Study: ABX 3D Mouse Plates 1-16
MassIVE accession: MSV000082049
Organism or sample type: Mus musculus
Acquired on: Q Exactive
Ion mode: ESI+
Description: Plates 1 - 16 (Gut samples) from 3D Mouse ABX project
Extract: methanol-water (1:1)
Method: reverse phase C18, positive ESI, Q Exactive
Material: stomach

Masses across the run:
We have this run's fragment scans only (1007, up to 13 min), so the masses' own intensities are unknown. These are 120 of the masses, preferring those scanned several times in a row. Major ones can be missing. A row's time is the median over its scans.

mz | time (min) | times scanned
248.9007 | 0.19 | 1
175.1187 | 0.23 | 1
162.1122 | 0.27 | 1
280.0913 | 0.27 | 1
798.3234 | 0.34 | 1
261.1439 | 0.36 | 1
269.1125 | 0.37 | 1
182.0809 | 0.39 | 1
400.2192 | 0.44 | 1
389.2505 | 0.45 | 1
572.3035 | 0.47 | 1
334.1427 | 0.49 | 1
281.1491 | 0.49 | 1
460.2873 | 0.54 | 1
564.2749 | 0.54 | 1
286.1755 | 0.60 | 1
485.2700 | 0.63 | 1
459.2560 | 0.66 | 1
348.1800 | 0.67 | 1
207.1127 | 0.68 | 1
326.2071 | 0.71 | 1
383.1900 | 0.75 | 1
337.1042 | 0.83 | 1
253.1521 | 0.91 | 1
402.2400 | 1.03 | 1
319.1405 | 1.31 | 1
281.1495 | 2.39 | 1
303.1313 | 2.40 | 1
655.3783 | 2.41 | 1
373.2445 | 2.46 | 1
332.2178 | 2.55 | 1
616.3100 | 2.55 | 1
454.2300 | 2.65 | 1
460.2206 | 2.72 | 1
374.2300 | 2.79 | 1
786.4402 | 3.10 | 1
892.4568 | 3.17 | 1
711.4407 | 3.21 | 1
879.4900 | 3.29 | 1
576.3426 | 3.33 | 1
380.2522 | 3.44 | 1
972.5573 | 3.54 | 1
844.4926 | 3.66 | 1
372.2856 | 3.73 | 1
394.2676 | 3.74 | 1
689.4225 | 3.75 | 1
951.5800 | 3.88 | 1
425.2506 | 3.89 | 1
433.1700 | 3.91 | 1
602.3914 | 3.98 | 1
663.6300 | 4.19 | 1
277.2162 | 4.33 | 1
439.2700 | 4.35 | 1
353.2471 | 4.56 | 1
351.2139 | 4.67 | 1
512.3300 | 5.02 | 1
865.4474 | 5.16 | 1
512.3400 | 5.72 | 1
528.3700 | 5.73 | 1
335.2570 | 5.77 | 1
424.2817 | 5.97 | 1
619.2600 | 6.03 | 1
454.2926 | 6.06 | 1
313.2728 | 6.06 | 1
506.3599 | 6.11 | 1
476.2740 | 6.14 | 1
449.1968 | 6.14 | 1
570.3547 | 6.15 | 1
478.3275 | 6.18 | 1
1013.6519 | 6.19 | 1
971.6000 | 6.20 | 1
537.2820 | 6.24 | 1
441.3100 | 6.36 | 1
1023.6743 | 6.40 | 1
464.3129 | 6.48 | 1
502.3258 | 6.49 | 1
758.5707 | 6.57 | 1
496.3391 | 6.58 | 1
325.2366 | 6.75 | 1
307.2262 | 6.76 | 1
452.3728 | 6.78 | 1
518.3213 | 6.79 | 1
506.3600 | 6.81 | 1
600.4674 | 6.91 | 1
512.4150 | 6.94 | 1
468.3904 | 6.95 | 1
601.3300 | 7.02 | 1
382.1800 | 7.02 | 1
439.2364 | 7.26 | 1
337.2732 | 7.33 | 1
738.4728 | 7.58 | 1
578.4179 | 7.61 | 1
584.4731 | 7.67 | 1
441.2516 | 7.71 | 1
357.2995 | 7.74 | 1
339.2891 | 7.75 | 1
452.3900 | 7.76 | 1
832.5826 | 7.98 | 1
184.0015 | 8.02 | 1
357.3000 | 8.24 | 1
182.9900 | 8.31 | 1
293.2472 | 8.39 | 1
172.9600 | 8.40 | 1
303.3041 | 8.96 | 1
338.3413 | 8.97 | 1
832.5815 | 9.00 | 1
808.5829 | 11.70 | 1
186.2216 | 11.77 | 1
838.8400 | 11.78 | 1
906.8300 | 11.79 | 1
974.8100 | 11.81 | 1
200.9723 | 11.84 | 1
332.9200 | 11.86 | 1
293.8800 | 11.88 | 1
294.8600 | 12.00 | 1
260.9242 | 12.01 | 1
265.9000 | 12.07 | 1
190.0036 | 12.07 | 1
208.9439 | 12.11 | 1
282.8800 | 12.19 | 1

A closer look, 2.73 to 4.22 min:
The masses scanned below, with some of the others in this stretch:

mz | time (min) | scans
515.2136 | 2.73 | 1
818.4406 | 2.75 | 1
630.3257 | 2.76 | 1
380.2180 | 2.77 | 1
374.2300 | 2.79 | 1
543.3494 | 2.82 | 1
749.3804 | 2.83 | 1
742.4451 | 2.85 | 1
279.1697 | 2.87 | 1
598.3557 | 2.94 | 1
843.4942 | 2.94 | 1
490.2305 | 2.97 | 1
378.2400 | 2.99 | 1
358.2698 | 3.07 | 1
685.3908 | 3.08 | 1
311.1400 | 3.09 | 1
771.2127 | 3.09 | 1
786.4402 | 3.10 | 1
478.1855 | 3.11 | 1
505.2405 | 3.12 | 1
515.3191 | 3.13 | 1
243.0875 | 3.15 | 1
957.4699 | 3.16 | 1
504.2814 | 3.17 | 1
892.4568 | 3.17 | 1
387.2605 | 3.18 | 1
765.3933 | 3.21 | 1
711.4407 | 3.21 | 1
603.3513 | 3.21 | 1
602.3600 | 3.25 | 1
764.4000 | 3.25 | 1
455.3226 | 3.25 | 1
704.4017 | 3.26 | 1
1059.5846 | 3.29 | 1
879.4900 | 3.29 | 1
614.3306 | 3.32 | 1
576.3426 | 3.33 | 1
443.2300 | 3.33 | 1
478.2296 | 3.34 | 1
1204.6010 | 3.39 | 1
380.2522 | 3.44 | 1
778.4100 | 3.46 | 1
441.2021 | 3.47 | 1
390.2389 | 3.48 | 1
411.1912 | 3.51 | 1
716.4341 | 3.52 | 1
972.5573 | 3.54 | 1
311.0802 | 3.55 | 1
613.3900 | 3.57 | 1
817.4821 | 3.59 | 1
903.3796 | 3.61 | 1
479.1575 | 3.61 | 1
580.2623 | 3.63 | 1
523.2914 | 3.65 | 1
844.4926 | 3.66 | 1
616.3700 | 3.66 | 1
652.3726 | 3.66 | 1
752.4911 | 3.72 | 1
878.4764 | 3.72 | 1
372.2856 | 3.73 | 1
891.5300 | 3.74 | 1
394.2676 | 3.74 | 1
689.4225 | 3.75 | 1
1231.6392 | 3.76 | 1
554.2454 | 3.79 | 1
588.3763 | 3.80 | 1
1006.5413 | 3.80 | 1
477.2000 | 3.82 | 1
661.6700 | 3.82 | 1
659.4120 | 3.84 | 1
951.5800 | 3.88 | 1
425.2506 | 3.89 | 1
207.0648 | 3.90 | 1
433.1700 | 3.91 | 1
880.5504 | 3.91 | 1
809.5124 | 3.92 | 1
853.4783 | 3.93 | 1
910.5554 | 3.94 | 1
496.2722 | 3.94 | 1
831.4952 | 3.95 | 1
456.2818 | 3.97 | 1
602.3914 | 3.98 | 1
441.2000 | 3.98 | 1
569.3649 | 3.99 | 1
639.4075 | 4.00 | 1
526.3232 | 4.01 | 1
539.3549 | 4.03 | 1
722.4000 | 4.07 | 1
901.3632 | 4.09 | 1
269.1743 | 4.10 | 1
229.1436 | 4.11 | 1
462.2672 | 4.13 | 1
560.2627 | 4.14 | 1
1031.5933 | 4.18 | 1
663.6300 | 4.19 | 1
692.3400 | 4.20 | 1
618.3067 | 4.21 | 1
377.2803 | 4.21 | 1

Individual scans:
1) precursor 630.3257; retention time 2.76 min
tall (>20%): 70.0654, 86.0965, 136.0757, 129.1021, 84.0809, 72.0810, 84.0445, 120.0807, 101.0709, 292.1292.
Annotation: Fragments with one fitting formula: 136.0757 C8H10NO+, 129.1021 C6H13N2O+, 86.0965 C5H12N+, 84.0809 C5H10N+, 70.0654 C4H8N+. No formula scored well. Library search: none.

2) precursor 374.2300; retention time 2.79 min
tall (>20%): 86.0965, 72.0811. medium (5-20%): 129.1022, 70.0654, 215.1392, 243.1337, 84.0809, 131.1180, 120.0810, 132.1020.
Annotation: Fragments with one fitting formula: 129.1022 C6H13N2O+, 86.0965 C5H12N+, 84.0809 C5H10N+, 72.0811 C4H10N+, 70.0654 C4H8N+. No formula scored well. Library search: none.

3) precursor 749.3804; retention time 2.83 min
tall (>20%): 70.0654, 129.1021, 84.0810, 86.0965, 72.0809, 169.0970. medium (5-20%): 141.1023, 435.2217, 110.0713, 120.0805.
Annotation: Ion C34H53N8O11+, likely [M+H]+ of C34H52N8O11; structure open. This scan alone may not settle the call.

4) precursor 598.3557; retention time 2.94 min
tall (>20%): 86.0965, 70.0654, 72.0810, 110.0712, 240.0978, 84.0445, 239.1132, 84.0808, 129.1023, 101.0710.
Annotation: Peaks explained: 110.0712 C5H8N3+, 86.0965 C5H12N+, 72.0810 C4H10N+, 70.0654 C4H8N+. Ion C27H48N7O8+, likely [M+H]+ of C27H47N7O8; structure open. Likely class: Polypeptides.

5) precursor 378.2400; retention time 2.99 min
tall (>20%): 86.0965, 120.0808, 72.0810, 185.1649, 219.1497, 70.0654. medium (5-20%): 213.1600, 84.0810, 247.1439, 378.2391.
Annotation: Fragment formulas: 120.0808 C8H10N+, 86.0965 C5H12N+, 72.0810 C4H10N+. Ion C20H32N3O4+, likely [M+H]+ of C20H31N3O4; structure open.
Candidates for C20H31N3O4 [M+H]+, with the chance of each: 0.19 Val-Leu-Phe, CC(C)CC(NC(=O)C(N)C(C)C)C(=O)NC(Cc1ccccc1)C(=O)O; 0.08 Val-Ile-Phe, CCC(C)C(NC(=O)C(N)C(C)C)C(=O)NC(Cc1ccccc1)C(=O)O; 0.73 something else

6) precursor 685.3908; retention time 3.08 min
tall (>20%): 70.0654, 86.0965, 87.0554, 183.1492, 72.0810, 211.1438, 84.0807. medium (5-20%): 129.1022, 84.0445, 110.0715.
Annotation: Fragments with one fitting formula: 87.0554 C3H7N2O+, 86.0965 C5H12N+, 84.0807 C5H10N+, 72.0810 C4H10N+, 70.0654 C4H8N+. Ranked ion formulas (unconfirmed): C35H53N6O8+ 0.09. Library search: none.

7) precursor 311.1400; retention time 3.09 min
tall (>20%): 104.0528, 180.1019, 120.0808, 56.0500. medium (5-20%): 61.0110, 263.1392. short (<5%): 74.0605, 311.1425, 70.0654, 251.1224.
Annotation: Fragments with one fitting formula: 120.0808 C8H10N+, 56.0500 C3H6N+. No formula scored well. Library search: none.

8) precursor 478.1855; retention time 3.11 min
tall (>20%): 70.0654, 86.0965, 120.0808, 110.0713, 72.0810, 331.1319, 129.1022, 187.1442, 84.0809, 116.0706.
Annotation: Fragments with one fitting formula: 120.0808 C8H10N+, 110.0713 C5H8N3+, 86.0965 C5H12N+, 72.0810 C4H10N+, 70.0654 C4H8N+. Ranked ion formulas (unconfirmed): C19H32N3O9S+ 0.12. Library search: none.

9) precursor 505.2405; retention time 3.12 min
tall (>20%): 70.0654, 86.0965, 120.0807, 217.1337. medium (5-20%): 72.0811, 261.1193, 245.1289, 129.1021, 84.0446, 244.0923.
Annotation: Ion C23H33N6O7+, likely [M+H]+ of C23H32N6O7; structure open. Likely class: Polypeptides.
Candidates for C23H32N6O7 [M+H]+, with the chance of each: 0.22 NC(=O)CCC(NC(=O)C(CC(N)=O)NC(=O)C(Cc1ccccc1)NC(=O)C1CCCN1)C(=O)O (in silico); 0.78 something else

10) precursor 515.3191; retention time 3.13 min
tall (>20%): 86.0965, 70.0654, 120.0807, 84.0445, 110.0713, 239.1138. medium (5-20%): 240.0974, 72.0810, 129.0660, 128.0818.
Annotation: Assigned ions: 239.1138 C10H15N4O3+, 120.0807 C8H10N+, 110.0713 C5H8N3+, 86.0965 C5H12N+, 84.0445 C4H6NO+, 70.0654 C4H8N+. Ion C23H43N6O7+, likely [M+H]+ of C23H42N6O7; structure open.

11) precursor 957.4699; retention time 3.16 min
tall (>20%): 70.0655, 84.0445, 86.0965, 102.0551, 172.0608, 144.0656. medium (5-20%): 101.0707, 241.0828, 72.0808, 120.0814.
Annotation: Ion C52H66N6NaO10+, likely [2M+Na]+ of C26H33N3O5; structure open. Another ion of the same compound would help confirm this.

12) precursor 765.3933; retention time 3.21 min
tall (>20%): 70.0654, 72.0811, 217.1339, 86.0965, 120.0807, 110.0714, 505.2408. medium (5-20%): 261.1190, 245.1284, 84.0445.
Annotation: Assigned ions: 217.1339 C13H17N2O+, 86.0965 C5H12N+, 72.0811 C4H10N+, 70.0654 C4H8N+. Tentative composition C38H53N8O9+.

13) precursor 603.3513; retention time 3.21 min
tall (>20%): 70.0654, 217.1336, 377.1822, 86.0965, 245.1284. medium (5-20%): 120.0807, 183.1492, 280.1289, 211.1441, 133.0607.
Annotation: Fragments: 377.1822 C18H25N4O5+, 217.1336 C13H17N2O+, 86.0965 C5H12N+, 70.0654 C4H8N+. Ion C30H47N6O7+, likely [M+H]+ of C30H46N6O7; structure open.

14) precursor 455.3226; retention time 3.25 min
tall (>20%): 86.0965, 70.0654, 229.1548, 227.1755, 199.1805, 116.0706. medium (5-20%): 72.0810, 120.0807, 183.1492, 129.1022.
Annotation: Peaks explained: 229.1548 C11H21N2O3+, 86.0965 C5H12N+, 70.0654 C4H8N+. Ion C23H43N4O5+, likely [M+H]+ of C23H42N4O5; structure open.

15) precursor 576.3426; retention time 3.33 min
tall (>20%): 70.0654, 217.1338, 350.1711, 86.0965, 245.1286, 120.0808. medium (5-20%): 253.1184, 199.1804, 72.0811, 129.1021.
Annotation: Fragments with one fitting formula: 129.1021 C6H13N2O+, 120.0808 C8H10N+, 86.0965 C5H12N+, 72.0811 C4H10N+, 70.0654 C4H8N+. Ranked ion formulas (unconfirmed): C34H46N3O5+ 0.37. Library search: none.

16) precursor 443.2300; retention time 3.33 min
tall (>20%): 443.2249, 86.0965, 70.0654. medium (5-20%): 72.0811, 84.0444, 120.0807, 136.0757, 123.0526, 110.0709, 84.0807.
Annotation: Fragments with one fitting formula: 120.0807 C8H10N+, 86.0965 C5H12N+, 84.0444 C4H6NO+, 72.0811 C4H10N+, 70.0654 C4H8N+. No formula scored well. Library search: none.

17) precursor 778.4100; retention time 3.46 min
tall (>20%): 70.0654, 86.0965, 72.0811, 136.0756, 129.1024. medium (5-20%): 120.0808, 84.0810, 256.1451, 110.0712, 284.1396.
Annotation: Fragments with one fitting formula: 136.0756 C8H10NO+, 129.1024 C6H13N2O+, 86.0965 C5H12N+, 72.0811 C4H10N+, 70.0654 C4H8N+. No formula scored well. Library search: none.

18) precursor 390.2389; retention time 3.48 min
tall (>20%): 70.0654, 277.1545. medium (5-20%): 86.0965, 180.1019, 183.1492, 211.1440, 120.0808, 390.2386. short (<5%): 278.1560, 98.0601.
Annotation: Assigned ions: 277.1545 C15H21N2O3+, 86.0965 C5H12N+, 70.0654 C4H8N+. Ion C21H32N3O4+, likely [M+H]+ of C21H31N3O4; structure open.
Candidates for C21H31N3O4 [M+H]+, with the chance of each: 0.20 COC(=O)C(Cc1ccccc1)NC(=O)C1CCCN1C(=O)C(N)CC(C)C (in silico); 0.80 something else

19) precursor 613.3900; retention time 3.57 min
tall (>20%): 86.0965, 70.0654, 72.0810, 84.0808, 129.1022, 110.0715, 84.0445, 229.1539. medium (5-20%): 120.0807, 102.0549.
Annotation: Tentative composition C29H53N6O8+. Another ion of the same compound would help confirm this.

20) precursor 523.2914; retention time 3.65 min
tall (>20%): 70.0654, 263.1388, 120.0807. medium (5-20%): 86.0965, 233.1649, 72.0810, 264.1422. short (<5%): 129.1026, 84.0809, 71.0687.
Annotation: Fragments: 263.1388 C14H19N2O3+, 70.0654 C4H8N+. Composition C29H39N4O5+; not identified further.

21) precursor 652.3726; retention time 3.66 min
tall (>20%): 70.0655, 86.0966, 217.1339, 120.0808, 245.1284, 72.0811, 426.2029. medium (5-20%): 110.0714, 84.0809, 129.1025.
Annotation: Assigned product ions: 86.0966 C5H12N+, 70.0655 C4H8N+. Ion C35H50N5O7+, likely [M+H]+ of C35H49N5O7; structure open.

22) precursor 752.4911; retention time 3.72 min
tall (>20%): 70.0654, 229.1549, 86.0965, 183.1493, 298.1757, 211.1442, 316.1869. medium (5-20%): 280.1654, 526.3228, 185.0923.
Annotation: Peaks explained: 298.1757 C14H24N3O4+, 229.1549 C11H21N2O3+, 211.1442 C11H19N2O2+, 183.1493 C10H19N2O+, 86.0965 C5H12N+, 70.0654 C4H8N+. Ion C37H66N7O9+, likely [M+H]+ of C37H65N7O9; structure open.

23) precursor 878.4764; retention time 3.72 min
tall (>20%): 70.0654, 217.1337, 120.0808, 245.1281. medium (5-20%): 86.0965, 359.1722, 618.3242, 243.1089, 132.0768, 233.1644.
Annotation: Fragments: 217.1337 C13H17N2O+, 70.0654 C4H8N+. Ion C44H64N9O10+, likely [M+H]+ of C44H63N9O10; structure open.

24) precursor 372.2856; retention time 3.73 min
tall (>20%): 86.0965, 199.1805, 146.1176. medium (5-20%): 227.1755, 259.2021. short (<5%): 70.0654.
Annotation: Fragments: 259.2021 C13H27N2O3+, 227.1755 C12H23N2O2+, 199.1805 C11H23N2O+, 146.1176 C7H16NO2+, 86.0965 C5H12N+. Ion C19H38N3O4+, likely [M+H]+ of C19H37N3O4; structure open.

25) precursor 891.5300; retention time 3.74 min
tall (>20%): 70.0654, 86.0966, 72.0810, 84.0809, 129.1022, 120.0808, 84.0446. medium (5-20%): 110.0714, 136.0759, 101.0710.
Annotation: Fragments with one fitting formula: 129.1022 C6H13N2O+, 86.0966 C5H12N+, 84.0809 C5H10N+, 72.0810 C4H10N+, 70.0654 C4H8N+. No formula scored well. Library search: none.

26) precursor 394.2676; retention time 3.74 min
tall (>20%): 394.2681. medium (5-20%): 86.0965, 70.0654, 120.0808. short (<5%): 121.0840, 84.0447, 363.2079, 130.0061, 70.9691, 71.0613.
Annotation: Appears at about the same time as scan 24, and together they fit one molecule, C19H37N3O4, as [M+H]+ there and [M+Na]+ here. That would make the ion C19H37N3NaO4+.

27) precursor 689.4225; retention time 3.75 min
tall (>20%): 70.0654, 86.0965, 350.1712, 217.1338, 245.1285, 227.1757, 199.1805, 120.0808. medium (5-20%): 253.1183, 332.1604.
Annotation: Peaks explained: 350.1712 C17H24N3O5+, 217.1338 C13H17N2O+, 86.0965 C5H12N+, 70.0654 C4H8N+. Ion C35H57N6O8+, likely [M+H]+ of C35H56N6O8; structure open.

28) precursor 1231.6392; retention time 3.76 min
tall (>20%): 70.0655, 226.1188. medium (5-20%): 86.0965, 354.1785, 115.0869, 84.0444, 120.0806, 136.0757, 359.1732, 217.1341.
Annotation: Fragments with one fitting formula: 120.0806 C8H10N+, 115.0869 C5H11N2O+, 86.0965 C5H12N+, 84.0444 C4H6NO+, 70.0655 C4H8N+. No formula scored well. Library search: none.

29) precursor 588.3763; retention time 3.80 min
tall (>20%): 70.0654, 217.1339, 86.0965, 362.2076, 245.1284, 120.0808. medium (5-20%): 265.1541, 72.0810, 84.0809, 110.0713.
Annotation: Fragment formulas: 362.2076 C19H28N3O4+, 217.1339 C13H17N2O+, 86.0965 C5H12N+, 70.0654 C4H8N+. Ion C31H50N5O6+, likely [M+H]+ of C31H49N5O6; structure open. Likely class: Polypeptides.
Candidates for C31H49N5O6 [M+H]+, with the chance of each: 0.07 CC(C)CC(N)C(=O)NC(CC(C)C)C(=O)N1CCCC1C(=O)NC(Cc1ccccc1)C(=O)NC(C(=O)O)C(C)C (in silico); 0.04 CCC(C)C(NC(=O)C(N)CC(C)C)C(=O)N1CCCC1C(=O)NC(Cc1ccccc1)C(=O)NC(C(=O)O)C(C)C (in silico); 0.89 something else

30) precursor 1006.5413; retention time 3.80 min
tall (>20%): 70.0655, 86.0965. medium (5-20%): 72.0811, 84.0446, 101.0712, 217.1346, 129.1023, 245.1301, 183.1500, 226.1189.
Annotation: Fragments with one fitting formula: 101.0712 C4H9N2O+, 86.0965 C5H12N+, 84.0446 C4H6NO+, 72.0811 C4H10N+, 70.0655 C4H8N+. No formula scored well. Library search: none.

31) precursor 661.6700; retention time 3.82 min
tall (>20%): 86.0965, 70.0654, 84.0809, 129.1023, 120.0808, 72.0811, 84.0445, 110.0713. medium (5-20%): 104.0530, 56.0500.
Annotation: Fragments with one fitting formula: 129.1023 C6H13N2O+, 120.0808 C8H10N+, 86.0965 C5H12N+, 84.0809 C5H10N+, 70.0654 C4H8N+. No formula scored well. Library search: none.

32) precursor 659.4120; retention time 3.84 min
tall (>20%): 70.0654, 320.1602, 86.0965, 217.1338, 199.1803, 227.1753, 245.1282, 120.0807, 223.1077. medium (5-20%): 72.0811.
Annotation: Assigned ions: 320.1602 C16H22N3O4+, 70.0654 C4H8N+. Ion C34H55N6O7+, likely [M+H]+ of C34H54N6O7; structure open.

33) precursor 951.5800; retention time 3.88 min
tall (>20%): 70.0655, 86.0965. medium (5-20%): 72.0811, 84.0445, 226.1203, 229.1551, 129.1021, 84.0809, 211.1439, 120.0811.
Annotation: Fragments with one fitting formula: 129.1021 C6H13N2O+, 86.0965 C5H12N+, 84.0445 C4H6NO+, 72.0811 C4H10N+, 70.0655 C4H8N+. No formula scored well. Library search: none.

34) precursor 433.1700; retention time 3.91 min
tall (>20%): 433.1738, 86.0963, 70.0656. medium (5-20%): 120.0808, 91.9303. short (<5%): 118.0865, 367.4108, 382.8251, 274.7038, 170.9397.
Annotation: Fragments with one fitting formula: 120.0808 C8H10N+, 118.0865 C5H12NO2+, 86.0963 C5H12N+, 70.0656 C4H8N+. No formula scored well. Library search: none.

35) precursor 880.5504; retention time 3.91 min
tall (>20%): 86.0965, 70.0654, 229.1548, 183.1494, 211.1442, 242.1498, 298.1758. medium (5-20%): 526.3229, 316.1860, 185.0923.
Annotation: Peaks explained: 229.1548 C11H21N2O3+, 86.0965 C5H12N+, 70.0654 C4H8N+. Ion C42H74N9O11+, likely [M+H]+ of C42H73N9O11; structure open.

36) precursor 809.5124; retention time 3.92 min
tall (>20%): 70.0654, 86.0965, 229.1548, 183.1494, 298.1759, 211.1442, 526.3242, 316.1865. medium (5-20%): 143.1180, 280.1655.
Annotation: Fragment formulas: 298.1759 C14H24N3O4+, 229.1548 C11H21N2O3+, 211.1442 C11H19N2O2+, 183.1494 C10H19N2O+, 86.0965 C5H12N+, 70.0654 C4H8N+. [M+H]+ of C39H68N8O10; a weak lead is CCC(C)C(NC(=O)C(N)CO)C(=O)NC(C(=O)N1CCCC1C(=O)NCC(=O)NC(CC(C)C)C(=O)N1CCCC1C(=O)NC(CC(C)C)C(=O)O)C(C)CC or something close to it.

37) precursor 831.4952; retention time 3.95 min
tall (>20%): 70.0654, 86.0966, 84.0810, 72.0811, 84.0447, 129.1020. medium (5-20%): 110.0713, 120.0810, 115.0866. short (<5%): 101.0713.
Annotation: Comes out with scan 36, and the two masses fit one molecule, C39H68N8O10, as [M+H]+ there and [M+Na]+ here. [M+Na]+ of C39H68N8O10; a weak lead is CCC(C)C(NC(=O)C(N)CO)C(=O)NC(C(=O)N1CCCC1C(=O)NCC(=O)NC(CC(C)C)C(=O)N1CCCC1C(=O)NC(CC(C)C)C(=O)O)C(C)CC or something close to it. Another ion of the same compound would help confirm this.

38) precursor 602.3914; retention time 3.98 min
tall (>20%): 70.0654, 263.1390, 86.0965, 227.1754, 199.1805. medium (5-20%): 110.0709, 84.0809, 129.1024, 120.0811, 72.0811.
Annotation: Fragment formulas: 263.1390 C14H19N2O3+, 86.0965 C5H12N+, 70.0654 C4H8N+. Ion C32H52N5O6+, likely [M+H]+ of C32H51N5O6; structure open. Likely class: Polypeptides.

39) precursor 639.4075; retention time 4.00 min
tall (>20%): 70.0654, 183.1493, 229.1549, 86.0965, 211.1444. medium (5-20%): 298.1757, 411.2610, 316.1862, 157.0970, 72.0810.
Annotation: Peaks explained: 183.1493 C10H19N2O+, 70.0654 C4H8N+. Ion C31H55N6O8+, likely [M+H]+ of C31H54N6O8; structure open.

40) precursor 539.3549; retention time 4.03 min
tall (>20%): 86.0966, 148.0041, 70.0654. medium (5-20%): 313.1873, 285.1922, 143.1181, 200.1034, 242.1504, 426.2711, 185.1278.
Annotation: Assigned product ions: 313.1873 C14H25N4O4+, 285.1922 C13H25N4O3+, 86.0966 C5H12N+, 70.0654 C4H8N+. Ion C26H47N6O6+, likely [M+H]+ of C26H46N6O6; structure open.

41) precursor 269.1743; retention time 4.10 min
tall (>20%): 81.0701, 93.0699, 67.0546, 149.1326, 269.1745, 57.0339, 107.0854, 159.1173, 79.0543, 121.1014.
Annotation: Assigned product ions: 149.1326 C11H17+, 93.0699 C7H9+, 81.0701 C6H9+, 67.0546 C5H7+. Composition C15H25O4+; not identified further.

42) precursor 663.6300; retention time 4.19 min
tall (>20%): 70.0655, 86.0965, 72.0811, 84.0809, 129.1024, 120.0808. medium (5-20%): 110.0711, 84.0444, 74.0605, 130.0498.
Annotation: Fragments with one fitting formula: 129.1024 C6H13N2O+, 86.0965 C5H12N+, 84.0809 C5H10N+, 72.0811 C4H10N+, 70.0655 C4H8N+. No formula scored well. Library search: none.

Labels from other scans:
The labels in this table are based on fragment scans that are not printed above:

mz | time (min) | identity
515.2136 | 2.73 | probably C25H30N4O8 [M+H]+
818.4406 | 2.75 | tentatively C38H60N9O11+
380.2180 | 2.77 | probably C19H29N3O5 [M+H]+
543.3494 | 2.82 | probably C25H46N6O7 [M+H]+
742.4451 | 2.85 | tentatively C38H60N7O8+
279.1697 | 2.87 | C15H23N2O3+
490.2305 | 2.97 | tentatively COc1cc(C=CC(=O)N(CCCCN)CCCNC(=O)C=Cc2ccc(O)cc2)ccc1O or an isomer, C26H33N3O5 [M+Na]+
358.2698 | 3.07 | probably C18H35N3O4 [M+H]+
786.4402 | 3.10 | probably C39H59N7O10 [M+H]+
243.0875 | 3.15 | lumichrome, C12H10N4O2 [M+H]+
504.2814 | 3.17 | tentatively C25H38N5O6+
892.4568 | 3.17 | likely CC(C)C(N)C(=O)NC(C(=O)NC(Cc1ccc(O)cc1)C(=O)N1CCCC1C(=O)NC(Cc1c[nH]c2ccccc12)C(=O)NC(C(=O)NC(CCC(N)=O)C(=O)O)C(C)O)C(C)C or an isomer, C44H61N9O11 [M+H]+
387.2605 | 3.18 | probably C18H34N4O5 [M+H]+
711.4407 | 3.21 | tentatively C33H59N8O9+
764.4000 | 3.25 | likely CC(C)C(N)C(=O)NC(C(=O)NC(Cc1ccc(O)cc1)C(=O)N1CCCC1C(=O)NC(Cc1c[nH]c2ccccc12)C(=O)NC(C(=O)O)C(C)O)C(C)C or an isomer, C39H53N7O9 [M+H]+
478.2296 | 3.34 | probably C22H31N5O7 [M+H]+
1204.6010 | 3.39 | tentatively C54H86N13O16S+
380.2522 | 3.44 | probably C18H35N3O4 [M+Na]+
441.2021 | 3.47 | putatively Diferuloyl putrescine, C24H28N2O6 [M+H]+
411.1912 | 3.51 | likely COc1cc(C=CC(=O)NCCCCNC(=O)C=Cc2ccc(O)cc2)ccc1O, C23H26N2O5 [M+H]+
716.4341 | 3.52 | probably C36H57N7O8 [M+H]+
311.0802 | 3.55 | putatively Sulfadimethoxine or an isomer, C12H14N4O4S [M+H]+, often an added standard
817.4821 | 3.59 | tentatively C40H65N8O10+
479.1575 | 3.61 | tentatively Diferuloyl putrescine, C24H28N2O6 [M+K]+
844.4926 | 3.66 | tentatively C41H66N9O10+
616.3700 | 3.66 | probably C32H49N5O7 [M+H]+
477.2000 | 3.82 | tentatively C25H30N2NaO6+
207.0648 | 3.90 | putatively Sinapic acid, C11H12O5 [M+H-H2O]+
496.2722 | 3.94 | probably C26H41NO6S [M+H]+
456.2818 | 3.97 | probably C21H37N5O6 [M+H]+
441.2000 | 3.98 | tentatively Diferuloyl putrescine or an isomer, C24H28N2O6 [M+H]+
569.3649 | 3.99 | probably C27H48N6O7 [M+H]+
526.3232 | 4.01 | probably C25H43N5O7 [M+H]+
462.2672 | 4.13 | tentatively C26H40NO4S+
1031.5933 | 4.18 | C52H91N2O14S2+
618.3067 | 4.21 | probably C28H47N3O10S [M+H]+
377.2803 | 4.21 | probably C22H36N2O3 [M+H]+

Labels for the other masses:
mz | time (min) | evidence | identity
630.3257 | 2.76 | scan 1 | no label
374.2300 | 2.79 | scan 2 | no label
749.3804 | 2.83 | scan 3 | probably C34H52N8O11 [M+H]+
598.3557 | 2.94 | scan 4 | probably C27H47N7O8 [M+H]+
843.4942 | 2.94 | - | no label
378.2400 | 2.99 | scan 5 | probably C20H31N3O4 [M+H]+
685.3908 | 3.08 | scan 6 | no label
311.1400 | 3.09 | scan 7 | no label
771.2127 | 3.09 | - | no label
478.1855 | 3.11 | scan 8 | no label
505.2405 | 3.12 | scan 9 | probably C23H32N6O7 [M+H]+
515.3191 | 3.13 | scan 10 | probably C23H42N6O7 [M+H]+
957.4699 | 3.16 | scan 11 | probably C26H33N3O5 [2M+Na]+
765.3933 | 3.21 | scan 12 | tentatively C38H53N8O9+
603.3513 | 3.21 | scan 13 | probably C30H46N6O7 [M+H]+
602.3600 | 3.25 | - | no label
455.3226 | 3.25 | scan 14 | probably C23H42N4O5 [M+H]+
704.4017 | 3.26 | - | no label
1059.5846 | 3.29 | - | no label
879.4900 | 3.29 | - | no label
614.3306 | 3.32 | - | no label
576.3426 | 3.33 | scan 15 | no label
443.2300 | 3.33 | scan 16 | no label
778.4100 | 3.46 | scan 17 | no label
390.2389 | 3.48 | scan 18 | probably C21H31N3O4 [M+H]+
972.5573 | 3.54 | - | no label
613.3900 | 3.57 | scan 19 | tentatively C29H53N6O8+
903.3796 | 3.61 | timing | probably [2M+Na]+ of the molecule that gives 479.1575 (tentatively Diferuloyl putrescine)
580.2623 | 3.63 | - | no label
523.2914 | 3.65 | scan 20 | C29H39N4O5+
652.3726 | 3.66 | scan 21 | probably C35H49N5O7 [M+H]+
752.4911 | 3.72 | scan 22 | probably C37H65N7O9 [M+H]+
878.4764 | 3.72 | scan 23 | probably C44H63N9O10 [M+H]+
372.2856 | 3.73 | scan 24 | probably C19H37N3O4 [M+H]+
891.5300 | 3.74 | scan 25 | no label
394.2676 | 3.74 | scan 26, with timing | probably [M+Na]+ of the molecule that gives 372.2856 (C19H37N3O4)
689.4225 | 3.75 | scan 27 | probably C35H56N6O8 [M+H]+
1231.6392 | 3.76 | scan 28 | no label
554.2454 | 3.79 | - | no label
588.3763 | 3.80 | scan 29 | probably C31H49N5O6 [M+H]+
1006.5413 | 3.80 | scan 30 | no label
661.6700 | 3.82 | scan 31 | no label
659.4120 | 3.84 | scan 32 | probably C34H54N6O7 [M+H]+
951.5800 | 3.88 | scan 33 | no label
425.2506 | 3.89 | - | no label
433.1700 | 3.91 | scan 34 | no label
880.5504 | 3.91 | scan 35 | probably C42H73N9O11 [M+H]+
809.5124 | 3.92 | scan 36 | tentatively CCC(C)C(NC(=O)C(N)CO)C(=O)NC(C(=O)N1CCCC1C(=O)NCC(=O)NC(CC(C)C)C(=O)N1CCCC1C(=O)NC(CC(C)C)C(=O)O)C(C)CC or an isomer, C39H68N8O10 [M+H]+
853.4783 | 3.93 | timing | probably [M+2Na-H]+ of the molecule that gives 809.5124 (C39H68N8O10)
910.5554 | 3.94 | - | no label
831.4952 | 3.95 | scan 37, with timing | probably [M+Na]+ of the molecule that gives 809.5124 (C39H68N8O10)
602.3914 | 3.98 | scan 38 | probably C32H51N5O6 [M+H]+
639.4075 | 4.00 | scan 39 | probably C31H54N6O8 [M+H]+
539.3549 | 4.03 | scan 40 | probably C26H46N6O6 [M+H]+
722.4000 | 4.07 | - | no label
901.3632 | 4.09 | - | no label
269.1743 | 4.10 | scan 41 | C15H25O4+
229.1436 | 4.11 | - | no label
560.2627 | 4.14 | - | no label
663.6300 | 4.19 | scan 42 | no label
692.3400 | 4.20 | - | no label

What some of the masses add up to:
- At 3.61 min, 2 masses probably come from one molecule, tentatively Diferuloyl putrescine (C24H28N2O6): 479.1575 [M+K]+ and 903.3796 [2M+Na]+.
- At 3.73 min, 2 masses probably come from one molecule, C19H37N3O4: 372.2856 [M+H]+ and 394.2676 [M+Na]+.
- At 3.92 min, 3 masses probably come from one molecule, tentatively CCC(C)C(NC(=O)C(N)CO)C(=O)NC(C(=O)N1CCCC1C(=O)NCC(=O)NC(CC(C)C)C(=O)N1CCCC1C(=O)NC(CC(C)C)C(=O)O)C(C)CC or an isomer (C39H68N8O10): 809.5124 [M+H]+, 831.4952 [M+Na]+ and 853.4783 [M+2Na-H]+.